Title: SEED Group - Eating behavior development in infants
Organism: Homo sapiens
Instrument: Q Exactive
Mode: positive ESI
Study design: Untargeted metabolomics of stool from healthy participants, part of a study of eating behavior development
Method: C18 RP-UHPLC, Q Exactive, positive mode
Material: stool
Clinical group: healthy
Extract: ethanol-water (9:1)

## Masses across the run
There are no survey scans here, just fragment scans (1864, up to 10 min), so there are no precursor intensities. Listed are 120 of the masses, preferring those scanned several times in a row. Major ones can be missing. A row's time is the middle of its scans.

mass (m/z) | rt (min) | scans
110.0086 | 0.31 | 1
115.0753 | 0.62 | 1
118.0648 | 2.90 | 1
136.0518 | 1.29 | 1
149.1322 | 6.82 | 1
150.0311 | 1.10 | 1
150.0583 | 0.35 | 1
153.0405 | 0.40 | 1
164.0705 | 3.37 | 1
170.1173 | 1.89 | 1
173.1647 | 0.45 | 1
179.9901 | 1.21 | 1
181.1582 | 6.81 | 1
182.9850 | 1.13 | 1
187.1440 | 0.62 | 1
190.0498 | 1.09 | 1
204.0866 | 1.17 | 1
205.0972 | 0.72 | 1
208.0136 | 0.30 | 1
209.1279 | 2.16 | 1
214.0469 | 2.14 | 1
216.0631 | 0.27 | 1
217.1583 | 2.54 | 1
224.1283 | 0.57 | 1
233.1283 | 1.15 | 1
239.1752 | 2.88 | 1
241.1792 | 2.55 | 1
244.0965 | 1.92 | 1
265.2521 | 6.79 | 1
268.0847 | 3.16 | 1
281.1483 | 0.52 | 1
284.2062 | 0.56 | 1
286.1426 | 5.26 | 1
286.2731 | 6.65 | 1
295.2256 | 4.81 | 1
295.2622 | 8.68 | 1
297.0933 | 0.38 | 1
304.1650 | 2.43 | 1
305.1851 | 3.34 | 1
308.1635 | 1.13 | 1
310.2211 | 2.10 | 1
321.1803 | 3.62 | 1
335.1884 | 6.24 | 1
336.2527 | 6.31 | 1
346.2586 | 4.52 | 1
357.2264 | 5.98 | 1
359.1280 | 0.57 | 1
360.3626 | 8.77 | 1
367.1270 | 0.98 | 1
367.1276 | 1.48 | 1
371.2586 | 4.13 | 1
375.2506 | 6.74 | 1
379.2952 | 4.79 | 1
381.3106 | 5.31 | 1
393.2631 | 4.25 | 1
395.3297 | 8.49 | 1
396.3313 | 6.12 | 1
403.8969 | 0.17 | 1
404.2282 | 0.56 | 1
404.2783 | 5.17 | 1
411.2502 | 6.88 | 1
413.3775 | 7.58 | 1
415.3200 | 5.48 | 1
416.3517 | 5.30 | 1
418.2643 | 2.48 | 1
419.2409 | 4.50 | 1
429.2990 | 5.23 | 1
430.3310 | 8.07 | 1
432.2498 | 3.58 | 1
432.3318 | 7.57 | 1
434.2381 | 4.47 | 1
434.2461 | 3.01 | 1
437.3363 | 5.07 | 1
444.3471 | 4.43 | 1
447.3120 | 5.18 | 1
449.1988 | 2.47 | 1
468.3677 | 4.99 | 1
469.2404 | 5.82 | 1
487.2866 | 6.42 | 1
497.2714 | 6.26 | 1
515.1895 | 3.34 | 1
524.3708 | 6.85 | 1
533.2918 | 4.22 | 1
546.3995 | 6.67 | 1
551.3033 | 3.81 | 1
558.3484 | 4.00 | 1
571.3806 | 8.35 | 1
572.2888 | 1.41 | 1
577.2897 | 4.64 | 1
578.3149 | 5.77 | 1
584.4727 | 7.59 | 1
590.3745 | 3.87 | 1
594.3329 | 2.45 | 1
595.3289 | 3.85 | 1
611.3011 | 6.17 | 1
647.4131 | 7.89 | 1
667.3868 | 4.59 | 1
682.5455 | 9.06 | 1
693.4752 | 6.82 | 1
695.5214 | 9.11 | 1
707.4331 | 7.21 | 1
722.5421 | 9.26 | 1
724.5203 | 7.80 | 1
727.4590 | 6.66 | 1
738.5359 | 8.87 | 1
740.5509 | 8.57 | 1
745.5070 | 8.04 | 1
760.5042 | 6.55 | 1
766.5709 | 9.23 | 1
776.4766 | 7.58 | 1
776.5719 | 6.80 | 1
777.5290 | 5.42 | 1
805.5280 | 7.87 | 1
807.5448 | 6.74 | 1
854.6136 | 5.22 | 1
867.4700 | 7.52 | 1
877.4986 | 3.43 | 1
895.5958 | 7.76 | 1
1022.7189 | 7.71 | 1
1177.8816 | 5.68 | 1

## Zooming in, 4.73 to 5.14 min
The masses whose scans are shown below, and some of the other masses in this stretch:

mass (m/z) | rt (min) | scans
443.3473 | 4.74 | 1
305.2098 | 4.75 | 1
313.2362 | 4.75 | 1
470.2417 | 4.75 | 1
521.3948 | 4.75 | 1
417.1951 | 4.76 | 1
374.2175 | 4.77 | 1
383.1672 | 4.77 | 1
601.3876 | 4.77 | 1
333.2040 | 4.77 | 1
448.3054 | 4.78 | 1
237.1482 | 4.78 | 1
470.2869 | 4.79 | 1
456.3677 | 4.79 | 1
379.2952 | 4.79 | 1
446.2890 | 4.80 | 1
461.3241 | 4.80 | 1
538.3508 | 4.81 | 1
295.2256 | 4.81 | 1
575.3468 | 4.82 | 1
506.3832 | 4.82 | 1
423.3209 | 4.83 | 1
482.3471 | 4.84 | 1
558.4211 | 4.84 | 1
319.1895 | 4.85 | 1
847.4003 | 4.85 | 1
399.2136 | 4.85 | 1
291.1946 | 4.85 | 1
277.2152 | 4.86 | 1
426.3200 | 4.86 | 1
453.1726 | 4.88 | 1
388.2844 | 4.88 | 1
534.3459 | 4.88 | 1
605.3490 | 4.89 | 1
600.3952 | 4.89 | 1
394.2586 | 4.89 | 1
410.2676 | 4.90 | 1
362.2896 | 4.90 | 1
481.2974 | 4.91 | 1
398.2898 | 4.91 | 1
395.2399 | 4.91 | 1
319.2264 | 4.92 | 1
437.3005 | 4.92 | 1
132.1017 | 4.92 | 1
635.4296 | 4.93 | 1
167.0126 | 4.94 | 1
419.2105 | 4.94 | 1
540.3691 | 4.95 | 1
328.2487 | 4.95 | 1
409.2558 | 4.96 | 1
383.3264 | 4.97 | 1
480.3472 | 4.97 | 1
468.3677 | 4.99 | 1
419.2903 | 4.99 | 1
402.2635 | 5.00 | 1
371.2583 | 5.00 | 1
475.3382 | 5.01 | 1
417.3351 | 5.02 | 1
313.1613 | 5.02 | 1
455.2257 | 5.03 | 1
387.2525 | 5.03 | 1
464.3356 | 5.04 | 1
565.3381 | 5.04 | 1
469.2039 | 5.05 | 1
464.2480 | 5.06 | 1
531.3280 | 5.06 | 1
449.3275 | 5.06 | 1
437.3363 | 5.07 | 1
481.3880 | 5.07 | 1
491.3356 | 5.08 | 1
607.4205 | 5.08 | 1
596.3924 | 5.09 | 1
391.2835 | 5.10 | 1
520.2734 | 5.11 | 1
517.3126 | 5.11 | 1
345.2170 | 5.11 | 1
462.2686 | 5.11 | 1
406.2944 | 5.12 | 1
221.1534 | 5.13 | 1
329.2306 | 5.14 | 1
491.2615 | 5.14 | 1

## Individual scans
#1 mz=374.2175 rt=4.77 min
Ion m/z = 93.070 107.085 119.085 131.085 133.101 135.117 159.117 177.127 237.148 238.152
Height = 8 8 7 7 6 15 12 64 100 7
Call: Ion C18H32NO7+, likely [M+NH4]+ of C18H28O7; structure open.
Peak assignments: 237.148 C14H21O3+; 177.127 C12H17O+; 159.117 C12H15+; 135.117 C10H15+; 133.101 C10H13+; 131.085 C10H11+; 119.085 C9H11+; 107.085 C8H11+; 93.070 C7H9+

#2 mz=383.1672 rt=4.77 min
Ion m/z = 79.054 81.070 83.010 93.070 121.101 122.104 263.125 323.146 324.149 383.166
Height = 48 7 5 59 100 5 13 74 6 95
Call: Ion C17H28NaO8+, likely [M+Na]+ of C17H28O8; structure open. Class: Carboxylic acids and derivatives.
Peak assignments: 383.166 C17H28NaO8+ (precursor); 323.146 C15H24NaO6+; 263.125 C13H20NaO4+; 121.101 C9H13+; 93.070 C7H9+; 83.010 C2H4NaO2+; 81.070 C6H9+; 79.054 C6H7+
Candidates for C17H28O8 [M+Na]+, with the chance of each: 6% 4,6,8-triacetyloxynonan-2-yl acetate, CC(=O)OC(C)CC(CC(CC(C)OC(C)=O)OC(C)=O)OC(C)=O; 4% [(2R,3R,4R,5S)-3,4,5-triacetyloxynonan-2-yl] acetate, CCCCC(OC(C)=O)C(OC(C)=O)C(OC(C)=O)C(C)OC(C)=O; 90% none of these

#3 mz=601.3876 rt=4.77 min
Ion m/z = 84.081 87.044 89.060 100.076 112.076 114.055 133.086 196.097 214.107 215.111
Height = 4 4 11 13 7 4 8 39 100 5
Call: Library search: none. Formula candidates: C31H57N2O7S+ 0.08. Small ions: 133.086 C6H13O3+, 112.076 C6H10NO+, 100.076 C5H10NO+, 89.060 C4H9O2+.

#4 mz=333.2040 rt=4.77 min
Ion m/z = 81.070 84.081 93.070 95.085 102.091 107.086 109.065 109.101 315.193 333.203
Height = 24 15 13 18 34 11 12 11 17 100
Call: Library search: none. Formula: undetermined. Losses from the precursor: H2O to 315.193. Small ions: 109.101 C8H13+, 109.065 C7H9O+, 107.086 C8H11+, 102.091 C5H12NO+, 95.085 C7H11+, 93.070 C7H9+, 84.081 C5H10N+, 81.070 C6H9+. Commonly read as 84.081 (lysine or pipecolate immonium), though other structures fit.

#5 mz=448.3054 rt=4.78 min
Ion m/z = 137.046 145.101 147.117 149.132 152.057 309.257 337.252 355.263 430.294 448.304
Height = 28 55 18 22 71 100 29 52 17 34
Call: Ion C26H42NO5+, likely [M+H]+ of C26H41NO5; structure open. Class: Steroids and steroid derivatives.
Peak assignments: 448.304 C26H42NO5+ (precursor); 430.294 C26H40NO4+; 355.263 C24H35O2+; 337.252 C24H33O+; 309.257 C23H33+; 149.132 C11H17+; 147.117 C11H15+; 145.101 C11H13+
Candidates for C26H41NO5 [M+H]+, with the chance of each: 12% CC(CCC(=O)NCC(=O)O)C1CCC2C3CCC4CC(O)CCC4(C)C3CC(=O)C12C (in silico); 88% none of these

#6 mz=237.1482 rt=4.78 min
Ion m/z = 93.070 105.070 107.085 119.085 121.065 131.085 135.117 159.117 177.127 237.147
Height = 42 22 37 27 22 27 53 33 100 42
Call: Level 3: related to the [M+H]+ ion of Jasmonic acid, CCC=CCC1C(=O)CCC1CC(=O)O, with +C2H2 (+26.0157 Da). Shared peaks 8, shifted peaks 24. Likely C14H20O3, observed as [M+H]+. The formula is firmer than the structure.
Peak assignments: 237.147 C14H21O3+ (precursor); 177.127 C12H17O+; 159.117 C12H15+; 135.117 C10H15+; 131.085 C10H11+; 121.065 C8H9O+; 119.085 C9H11+; 107.085 C8H11+; 105.070 C8H9+; 93.070 C7H9+

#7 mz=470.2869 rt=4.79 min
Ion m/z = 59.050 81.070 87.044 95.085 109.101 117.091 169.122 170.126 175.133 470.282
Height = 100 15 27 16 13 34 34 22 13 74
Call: Elutes with scan 5, and the two masses fit one molecule, C26H41NO5, as [M+H]+ there and [M+Na]+ here. From this scan alone: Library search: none. Formula candidates: C21H45NO8P+ 0.24; C28H40NO5+ 0.14. Small ions: 109.101 C8H13+, 95.085 C7H11+, 87.044 C4H7O2+, 81.070 C6H9+, 59.050 C3H7O+.

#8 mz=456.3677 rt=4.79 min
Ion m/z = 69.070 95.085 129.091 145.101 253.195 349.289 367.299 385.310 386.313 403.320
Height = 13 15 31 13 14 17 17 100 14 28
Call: [M+NH4]+ of C26H46O5; a weak lead is CC(O)C(O)CCC(C)C1CCC2C3C(O)CC4CC(O)CCC4(C)C3CC(O)C12C or something close to it. Class: Steroids and steroid derivatives.
Peak assignments: 403.320 C26H43O3+; 385.310 C26H41O2+; 367.299 C26H39O+; 145.101 C11H13+; 129.091 C7H13O2+; 95.085 C7H11+; 69.070 C5H9+
Candidates for C26H46O5 [M+NH4]+, with the chance of each: 22% CC(O)C(O)CCC(C)C1CCC2C3C(O)CC4CC(O)CCC4(C)C3CC(O)C12C; 13% CC(CCC(O)CCO)C1CCC2C3C(O)CC4CC(O)CCC4(C)C3CC(O)C12C; 65% none of these

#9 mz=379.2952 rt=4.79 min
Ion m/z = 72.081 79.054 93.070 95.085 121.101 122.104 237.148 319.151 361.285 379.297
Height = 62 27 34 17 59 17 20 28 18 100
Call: Ion C22H39N2O3+, likely [M+H]+ of C22H38N2O3; structure open.
Peak assignments: 379.297 C22H39N2O3+ (precursor); 361.285 C22H37N2O2+; 237.148 C14H21O3+; 121.101 C9H13+; 95.085 C7H11+; 93.070 C7H9+; 79.054 C6H7+; 72.081 C4H10N+

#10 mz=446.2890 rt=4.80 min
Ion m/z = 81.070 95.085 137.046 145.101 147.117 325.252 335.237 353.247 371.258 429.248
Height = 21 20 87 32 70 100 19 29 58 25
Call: Ion C26H40NO5+, likely [M+H]+ of C26H39NO5; structure open.
Peak assignments: 371.258 C24H35O3+; 353.247 C24H33O2+; 335.237 C24H31O+; 325.252 C23H33O+; 147.117 C11H15+; 145.101 C11H13+; 95.085 C7H11+; 81.070 C6H9+

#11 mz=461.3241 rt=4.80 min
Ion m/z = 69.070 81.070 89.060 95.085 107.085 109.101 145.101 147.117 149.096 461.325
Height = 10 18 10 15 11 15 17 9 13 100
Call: Elutes with scan 8, and together they fit one molecule, C26H46O5, as [M+NH4]+ there and [M+Na]+ here. Going by this scan only: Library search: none. Formula: undetermined. Small ions: 149.096 C10H13O+, 147.117 C11H15+, 145.101 C11H13+, 109.101 C8H13+, 107.085 C8H11+, 95.085 C7H11+, 89.060 C4H9O2+, 81.070 C6H9+, 69.070 C5H9+. Commonly read as 89.060 (polyethylene glycol unit), though other structures fit.

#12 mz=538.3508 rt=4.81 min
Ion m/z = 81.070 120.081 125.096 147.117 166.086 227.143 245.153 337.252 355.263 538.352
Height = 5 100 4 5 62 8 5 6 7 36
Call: Tentative composition C33H48NO5+. Class: Steroids and steroid derivatives. This scan alone may not settle the call.
Peak assignments: 538.352 C33H48NO5+ (precursor); 355.263 C24H35O2+; 337.252 C24H33O+; 245.153 C16H21O2+; 227.143 C16H19O+; 166.086 C9H12NO2+; 147.117 C11H15+; 125.096 C8H13O+; 120.081 C8H10N+; 81.070 C6H9+

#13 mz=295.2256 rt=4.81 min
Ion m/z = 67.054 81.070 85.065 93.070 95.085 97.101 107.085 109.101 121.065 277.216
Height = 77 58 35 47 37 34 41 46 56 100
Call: The ion is C18H31O3+.
Peak assignments: 277.216 C18H29O2+; 121.065 C8H9O+; 109.101 C8H13+; 107.085 C8H11+; 97.101 C7H13+; 95.085 C7H11+; 93.070 C7H9+; 85.065 C5H9O+; 81.070 C6H9+; 67.054 C5H7+

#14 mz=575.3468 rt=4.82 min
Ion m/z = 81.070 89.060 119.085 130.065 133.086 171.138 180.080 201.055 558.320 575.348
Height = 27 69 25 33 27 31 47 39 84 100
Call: Tentative composition C35H47N2O5+.
Peak assignments: 575.348 C35H47N2O5+ (precursor); 558.320 C35H44NO5+; 201.055 C12H9O3+; 180.080 C13H10N+; 171.138 C10H19O2+; 130.065 C9H8N+; 119.085 C9H11+; 81.070 C6H9+

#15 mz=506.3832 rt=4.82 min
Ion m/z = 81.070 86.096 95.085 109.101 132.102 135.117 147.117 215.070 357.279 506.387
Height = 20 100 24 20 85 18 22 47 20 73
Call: [M+H]+ of C30H51NO5; a weak lead is Ile-CDCA, CCC(C)C(NC(=O)CCC(C)C1CCC2C3C(O)CC4CC(O)CCC4(C)C3CCC12C)C(=O)O or something close to it. Class: Steroids and steroid derivatives.
Peak assignments: 506.387 C30H52NO5+ (precursor); 357.279 C24H37O2+; 215.070 C13H11O3+; 147.117 C11H15+; 135.117 C10H15+; 132.102 C6H14NO2+; 109.101 C8H13+; 95.085 C7H11+; 86.096 C5H12N+; 81.070 C6H9+

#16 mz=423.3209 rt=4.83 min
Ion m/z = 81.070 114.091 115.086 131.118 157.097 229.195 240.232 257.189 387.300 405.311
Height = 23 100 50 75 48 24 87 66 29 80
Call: Ion C24H43N2O4+, likely [M+H]+ of C24H42N2O4; structure open.
Peak assignments: 405.311 C24H41N2O3+; 387.300 C24H39N2O2+; 240.232 C15H30NO+; 229.195 C17H25+; 157.097 C7H13N2O2+; 131.118 C6H15N2O+; 115.086 C5H11N2O+; 114.091 C6H12NO+; 81.070 C6H9+

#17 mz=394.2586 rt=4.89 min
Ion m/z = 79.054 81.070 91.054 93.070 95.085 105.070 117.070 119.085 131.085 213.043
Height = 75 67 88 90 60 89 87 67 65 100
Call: Ion C22H36NO5+, likely [M+NH4]+ of C22H32O5; structure open.
Peak assignments: 131.085 C10H11+; 119.085 C9H11+; 117.070 C9H9+; 105.070 C8H9+; 95.085 C7H11+; 93.070 C7H9+; 91.054 C7H7+; 81.070 C6H9+; 79.054 C6H7+

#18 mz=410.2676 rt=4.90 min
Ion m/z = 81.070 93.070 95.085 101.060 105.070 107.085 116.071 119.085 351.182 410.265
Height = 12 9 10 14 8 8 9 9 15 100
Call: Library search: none. Formula candidates: C26H36NO3+ 0.82. If right, neutral C26H35NO3, [M+H]+. If C26H36NO3+: assigned product ions: 119.085 C9H11+, 116.071 C5H10NO2+, 107.085 C8H11+, 105.070 C8H9+, 101.060 C5H9O2+, 95.085 C7H11+, 93.070 C7H9+, 81.070 C6H9+.

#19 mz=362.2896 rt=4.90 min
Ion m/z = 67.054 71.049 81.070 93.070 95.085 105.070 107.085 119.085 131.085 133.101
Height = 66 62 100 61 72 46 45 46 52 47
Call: Tentative composition C19H40NO5+.
Peak assignments: 133.101 C10H13+; 131.085 C10H11+; 119.085 C9H11+; 107.085 C8H11+; 105.070 C8H9+; 95.085 C7H11+; 93.070 C7H9+; 81.070 C6H9+; 71.049 C4H7O+; 67.054 C5H7+

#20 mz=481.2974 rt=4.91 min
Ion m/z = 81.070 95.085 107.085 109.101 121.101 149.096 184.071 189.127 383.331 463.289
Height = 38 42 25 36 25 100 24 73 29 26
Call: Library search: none. Formula: undetermined. Small ions: 149.096 C10H13O+, 121.101 C9H13+, 109.101 C8H13+, 107.085 C8H11+, 95.085 C7H11+, 81.070 C6H9+.

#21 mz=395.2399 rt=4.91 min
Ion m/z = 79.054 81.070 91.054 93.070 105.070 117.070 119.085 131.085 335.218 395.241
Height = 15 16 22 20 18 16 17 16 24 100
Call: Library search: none. Formula: undetermined. Losses from the precursor: C2H4O2 to 335.218. Small ions: 131.085 C10H11+, 119.085 C9H11+, 117.070 C9H9+, 105.070 C8H9+, 93.070 C7H9+, 91.054 C7H7+, 81.070 C6H9+, 79.054 C6H7+. Commonly read as 91.054 (benzyl or tropylium), though other structures fit.

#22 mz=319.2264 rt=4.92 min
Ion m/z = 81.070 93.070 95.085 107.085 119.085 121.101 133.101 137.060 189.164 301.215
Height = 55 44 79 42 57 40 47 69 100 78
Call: The ion is C20H31O3+. This scan alone may not settle the call.
Peak assignments: 301.215 C20H29O2+; 189.164 C14H21+; 137.060 C8H9O2+; 133.101 C10H13+; 121.101 C9H13+; 119.085 C9H11+; 107.085 C8H11+; 95.085 C7H11+; 93.070 C7H9+; 81.070 C6H9+

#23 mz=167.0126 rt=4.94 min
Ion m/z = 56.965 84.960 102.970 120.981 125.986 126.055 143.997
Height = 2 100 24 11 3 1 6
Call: Reads as inorganic or metal-containing ion.

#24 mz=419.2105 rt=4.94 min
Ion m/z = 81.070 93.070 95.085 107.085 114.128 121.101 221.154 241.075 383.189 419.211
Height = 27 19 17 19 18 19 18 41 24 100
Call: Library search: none. Formula candidates: C21H31N4O3S+ 0.14. Losses from the precursor: 2 H2O to 383.189. Small ions: 121.101 C9H13+, 114.128 C7H16N+, 107.085 C8H11+, 95.085 C7H11+, 93.070 C7H9+, 81.070 C6H9+.

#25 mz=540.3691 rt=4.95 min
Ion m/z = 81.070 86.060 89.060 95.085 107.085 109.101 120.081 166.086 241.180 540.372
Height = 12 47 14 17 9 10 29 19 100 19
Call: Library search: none. Formula candidates: C33H50NO5+ 0.80; C30H54NO5S+ 0.20. If right, neutral C33H49NO5, [M+H]+. If C33H50NO5+: fragment formulas: 241.180 C14H25O3+, 166.086 C9H12NO2+, 120.081 C8H10N+, 109.101 C8H13+, 107.085 C8H11+, 95.085 C7H11+, 86.060 C4H8NO+, 81.070 C6H9+.

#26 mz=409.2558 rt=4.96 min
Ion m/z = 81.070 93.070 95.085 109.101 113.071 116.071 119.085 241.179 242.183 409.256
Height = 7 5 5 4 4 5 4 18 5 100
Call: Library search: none. Formula: undetermined. Small ions: 119.085 C9H11+, 116.071 C5H10NO2+, 113.071 C5H9N2O+, 109.101 C8H13+, 95.085 C7H11+, 93.070 C7H9+, 81.070 C6H9+.

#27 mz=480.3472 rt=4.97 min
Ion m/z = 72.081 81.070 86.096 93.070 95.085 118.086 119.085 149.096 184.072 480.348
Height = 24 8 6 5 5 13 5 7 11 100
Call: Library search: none. Formula: undetermined. Small ions: 149.096 C10H13O+, 119.085 C9H11+, 118.086 C5H12NO2+, 95.085 C7H11+, 93.070 C7H9+, 86.096 C5H12N+, 81.070 C6H9+, 72.081 C4H10N+.

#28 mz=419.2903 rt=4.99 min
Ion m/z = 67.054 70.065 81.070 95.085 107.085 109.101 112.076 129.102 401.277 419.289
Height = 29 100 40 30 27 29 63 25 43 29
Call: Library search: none. Formula: undetermined. Small ions: 112.076 C6H10NO+, 109.101 C8H13+, 107.085 C8H11+, 95.085 C7H11+, 81.070 C6H9+, 70.065 C4H8N+, 67.054 C5H7+. Commonly read as 70.065 (proline immonium), though other structures fit.

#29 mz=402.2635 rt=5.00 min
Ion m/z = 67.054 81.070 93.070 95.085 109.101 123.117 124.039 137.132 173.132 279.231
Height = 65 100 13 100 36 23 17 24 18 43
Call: Tentative composition C24H36NO4+.
Peak assignments: 279.231 C18H31O2+; 173.132 C13H17+; 137.132 C10H17+; 124.039 C6H6NO2+; 123.117 C9H15+; 109.101 C8H13+; 95.085 C7H11+; 93.070 C7H9+; 81.070 C6H9+; 67.054 C5H7+

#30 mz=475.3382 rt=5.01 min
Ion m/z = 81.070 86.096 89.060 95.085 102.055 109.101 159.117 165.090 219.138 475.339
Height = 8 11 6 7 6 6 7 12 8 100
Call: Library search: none. Formula: undetermined. Small ions: 159.117 C12H15+, 109.101 C8H13+, 102.055 C4H8NO2+, 95.085 C7H11+, 89.060 C4H9O2+, 86.096 C5H12N+, 81.070 C6H9+. Commonly read as 89.060 (polyethylene glycol unit), 86.096 (leucine or isoleucine immonium), though other structures fit.

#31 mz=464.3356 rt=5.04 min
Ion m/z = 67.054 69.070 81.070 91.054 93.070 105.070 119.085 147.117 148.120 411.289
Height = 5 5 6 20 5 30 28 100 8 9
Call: Ion C27H46NO5+, likely [M+NH4]+ of C27H42O5; structure open.
Peak assignments: 411.289 C27H39O3+; 147.117 C11H15+; 119.085 C9H11+; 105.070 C8H9+; 93.070 C7H9+; 91.054 C7H7+; 81.070 C6H9+; 69.070 C5H9+; 67.054 C5H7+

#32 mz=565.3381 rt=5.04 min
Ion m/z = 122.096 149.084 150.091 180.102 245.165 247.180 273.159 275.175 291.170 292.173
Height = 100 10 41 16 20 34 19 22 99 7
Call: Tentative composition C32H45N4O5+.
Peak assignments: 291.170 C16H23N2O3+; 275.175 C16H23N2O2+; 273.159 C16H21N2O2+; 247.180 C15H23N2O+; 245.165 C15H21N2O+; 180.102 C10H14NO2+; 150.091 C9H12NO+; 122.096 C8H12N+

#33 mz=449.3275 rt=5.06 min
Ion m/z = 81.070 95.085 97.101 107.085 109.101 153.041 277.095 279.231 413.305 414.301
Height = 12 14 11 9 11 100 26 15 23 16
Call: Tentative composition C27H45O5+. This scan alone may not settle the call. Some main peaks are unassigned, so the spectrum may be mixed.

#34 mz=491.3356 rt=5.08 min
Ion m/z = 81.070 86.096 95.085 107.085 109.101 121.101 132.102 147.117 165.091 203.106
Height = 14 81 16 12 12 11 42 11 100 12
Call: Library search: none. Formula: undetermined. Small ions: 147.117 C11H15+, 132.102 C6H14NO2+, 121.101 C9H13+, 109.101 C8H13+, 107.085 C8H11+, 95.085 C7H11+, 86.096 C5H12N+, 81.070 C6H9+. Commonly read as 86.096 (leucine or isoleucine immonium), though other structures fit.

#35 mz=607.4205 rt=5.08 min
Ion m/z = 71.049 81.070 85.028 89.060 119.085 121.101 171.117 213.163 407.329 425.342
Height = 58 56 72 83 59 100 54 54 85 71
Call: Tentative composition C35H59O8+.
Peak assignments: 425.342 C29H45O2+; 213.163 C16H21+; 171.117 C13H15+; 121.101 C9H13+; 119.085 C9H11+; 85.028 C4H5O2+; 81.070 C6H9+; 71.049 C4H7O+

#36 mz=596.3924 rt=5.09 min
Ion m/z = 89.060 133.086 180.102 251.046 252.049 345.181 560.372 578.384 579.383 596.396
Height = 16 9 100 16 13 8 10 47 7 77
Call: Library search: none. Formula candidates: C29H59NO9P+ 0.80. If right, neutral C29H58NO9P, [M+H]+. If C29H59NO9P+: assigned ions: 578.384 C29H57NO8P+, 560.372 C29H55NO7P+, 251.046 C12H12O4P+, 180.102 C10H14NO2+, 133.086 C6H13O3+, 89.060 C4H9O2+. Losses from the precursor: H2O to 578.384.

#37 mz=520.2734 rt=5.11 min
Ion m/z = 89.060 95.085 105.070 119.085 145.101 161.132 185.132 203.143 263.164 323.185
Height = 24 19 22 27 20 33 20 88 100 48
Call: Ion C24H42NO11+, likely [M+NH4]+ of C24H38O11; structure open. This scan alone may not settle the call.
Peak assignments: 323.185 C18H27O5+; 263.164 C16H23O3+; 203.143 C14H19O+; 185.132 C14H17+; 161.132 C12H17+; 145.101 C11H13+; 119.085 C9H11+; 105.070 C8H9+; 95.085 C7H11+; 89.060 C4H9O2+

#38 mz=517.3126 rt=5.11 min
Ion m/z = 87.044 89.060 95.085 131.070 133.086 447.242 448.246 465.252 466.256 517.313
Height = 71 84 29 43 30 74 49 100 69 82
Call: Tentative composition C28H46NaO7+. Another ion of the same compound would help confirm this.
Peak assignments: 517.313 C28H46NaO7+ (precursor); 131.070 C6H11O3+; 95.085 C7H11+; 87.044 C4H7O2+

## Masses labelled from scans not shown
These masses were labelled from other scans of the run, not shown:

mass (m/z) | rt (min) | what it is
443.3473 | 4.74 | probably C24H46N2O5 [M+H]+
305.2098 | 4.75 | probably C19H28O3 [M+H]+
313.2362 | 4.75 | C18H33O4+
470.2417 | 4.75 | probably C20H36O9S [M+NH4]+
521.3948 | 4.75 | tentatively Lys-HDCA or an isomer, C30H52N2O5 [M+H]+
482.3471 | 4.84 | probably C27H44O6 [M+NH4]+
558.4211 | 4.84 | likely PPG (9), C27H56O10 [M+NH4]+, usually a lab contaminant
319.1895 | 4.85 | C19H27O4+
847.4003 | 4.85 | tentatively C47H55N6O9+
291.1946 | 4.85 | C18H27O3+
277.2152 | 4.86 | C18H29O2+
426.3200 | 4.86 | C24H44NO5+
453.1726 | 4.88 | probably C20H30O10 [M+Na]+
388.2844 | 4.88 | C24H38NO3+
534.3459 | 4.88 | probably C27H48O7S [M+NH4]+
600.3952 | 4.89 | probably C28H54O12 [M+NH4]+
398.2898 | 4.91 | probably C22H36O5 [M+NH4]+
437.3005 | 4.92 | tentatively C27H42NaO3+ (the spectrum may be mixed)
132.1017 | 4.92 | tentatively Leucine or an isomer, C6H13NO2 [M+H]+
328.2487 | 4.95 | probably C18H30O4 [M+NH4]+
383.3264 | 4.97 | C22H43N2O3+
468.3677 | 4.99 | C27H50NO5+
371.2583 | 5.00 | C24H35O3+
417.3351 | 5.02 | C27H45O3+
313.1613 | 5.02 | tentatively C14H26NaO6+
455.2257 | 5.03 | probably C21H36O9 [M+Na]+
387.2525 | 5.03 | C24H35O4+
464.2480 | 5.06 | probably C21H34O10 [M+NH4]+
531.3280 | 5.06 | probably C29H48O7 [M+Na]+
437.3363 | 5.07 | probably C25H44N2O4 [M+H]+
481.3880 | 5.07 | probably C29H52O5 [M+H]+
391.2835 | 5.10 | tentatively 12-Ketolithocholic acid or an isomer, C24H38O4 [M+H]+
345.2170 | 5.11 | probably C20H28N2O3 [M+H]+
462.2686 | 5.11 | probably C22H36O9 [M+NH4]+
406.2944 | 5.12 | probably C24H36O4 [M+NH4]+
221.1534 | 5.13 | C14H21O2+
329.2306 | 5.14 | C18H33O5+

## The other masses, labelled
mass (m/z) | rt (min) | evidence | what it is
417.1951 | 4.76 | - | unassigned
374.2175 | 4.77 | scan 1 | probably C18H28O7 [M+NH4]+
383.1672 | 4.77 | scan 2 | probably C17H28O8 [M+Na]+
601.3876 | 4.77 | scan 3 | unassigned
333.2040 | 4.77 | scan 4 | unassigned
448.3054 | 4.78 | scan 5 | probably C26H41NO5 [M+H]+
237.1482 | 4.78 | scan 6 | probably C14H20O3 [M+H]+
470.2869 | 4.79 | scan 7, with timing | probably [M+Na]+ of the molecule that gives 448.3054 (C26H41NO5)
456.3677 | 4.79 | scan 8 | tentatively CC(O)C(O)CCC(C)C1CCC2C3C(O)CC4CC(O)CCC4(C)C3CC(O)C12C or an isomer, C26H46O5 [M+NH4]+
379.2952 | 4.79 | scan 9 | probably C22H38N2O3 [M+H]+
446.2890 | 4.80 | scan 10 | probably C26H39NO5 [M+H]+
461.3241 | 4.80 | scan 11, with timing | probably [M+Na]+ of the molecule that gives 456.3677 (C26H46O5)
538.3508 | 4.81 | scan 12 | tentatively C33H48NO5+
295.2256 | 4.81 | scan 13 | C18H31O3+
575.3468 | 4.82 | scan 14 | tentatively C35H47N2O5+
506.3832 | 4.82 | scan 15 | tentatively Ile-CDCA or an isomer, C30H51NO5 [M+H]+
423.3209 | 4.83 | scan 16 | probably C24H42N2O4 [M+H]+
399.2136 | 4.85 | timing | probably [M+Na]+ of the molecule that gives 394.2586 (C22H32O5)
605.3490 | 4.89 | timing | probably [M+Na]+ of the molecule that gives 600.3952 (C28H54O12)
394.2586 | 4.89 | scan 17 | probably C22H32O5 [M+NH4]+
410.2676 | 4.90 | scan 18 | unassigned
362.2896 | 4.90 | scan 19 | tentatively C19H40NO5+
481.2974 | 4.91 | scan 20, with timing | probably [M+H-2H2O]+ of the molecule that gives 534.3459 (C27H48O7S)
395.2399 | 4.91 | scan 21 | unassigned
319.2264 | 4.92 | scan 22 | probably C20H31O3+
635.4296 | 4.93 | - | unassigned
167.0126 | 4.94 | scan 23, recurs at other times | probably an inorganic or metal-containing ion (perhaps background, or a peak's tail)
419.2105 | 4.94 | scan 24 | unassigned
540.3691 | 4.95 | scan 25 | unassigned
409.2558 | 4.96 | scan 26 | unassigned
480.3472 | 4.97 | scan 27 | unassigned
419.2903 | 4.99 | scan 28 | unassigned
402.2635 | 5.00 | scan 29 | tentatively C24H36NO4+
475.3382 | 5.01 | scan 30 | unassigned
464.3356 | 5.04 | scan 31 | probably C27H42O5 [M+NH4]+
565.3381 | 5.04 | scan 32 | tentatively C32H45N4O5+
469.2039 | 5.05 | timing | probably [M+Na]+ of the molecule that gives 464.2480 (C21H34O10)
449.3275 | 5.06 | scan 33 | tentatively C27H45O5+ (the spectrum may be mixed)
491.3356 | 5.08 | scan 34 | unassigned
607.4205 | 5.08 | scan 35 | tentatively C35H59O8+
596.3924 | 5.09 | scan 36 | unassigned
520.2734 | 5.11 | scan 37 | probably C24H38O11 [M+NH4]+
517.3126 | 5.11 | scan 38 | tentatively C28H46NaO7+
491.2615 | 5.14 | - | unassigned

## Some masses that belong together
- At 4.78 min, 2 masses probably come from one molecule, C26H41NO5: 448.3054 [M+H]+ and 470.2869 [M+Na]+.
- At 4.79 min, 2 masses probably come from one molecule, tentatively CC(O)C(O)CCC(C)C1CCC2C3C(O)CC4CC(O)CCC4(C)C3CC(O)C12C or an isomer (C26H46O5): 456.3677 [M+NH4]+ and 461.3241 [M+Na]+.
- At 4.88 min, 2 masses probably come from one molecule, C27H48O7S: 534.3459 [M+NH4]+ and 481.2974 [M+H-2H2O]+.
- At 4.89 min, 2 masses probably come from one molecule, C28H54O12: 600.3952 [M+NH4]+ and 605.3490 [M+Na]+.
- At 4.89 min, 2 masses probably come from one molecule, C22H32O5: 394.2586 [M+NH4]+ and 399.2136 [M+Na]+.
- At 5.06 min, 2 masses probably come from one molecule, C21H34O10: 464.2480 [M+NH4]+ and 469.2039 [M+Na]+.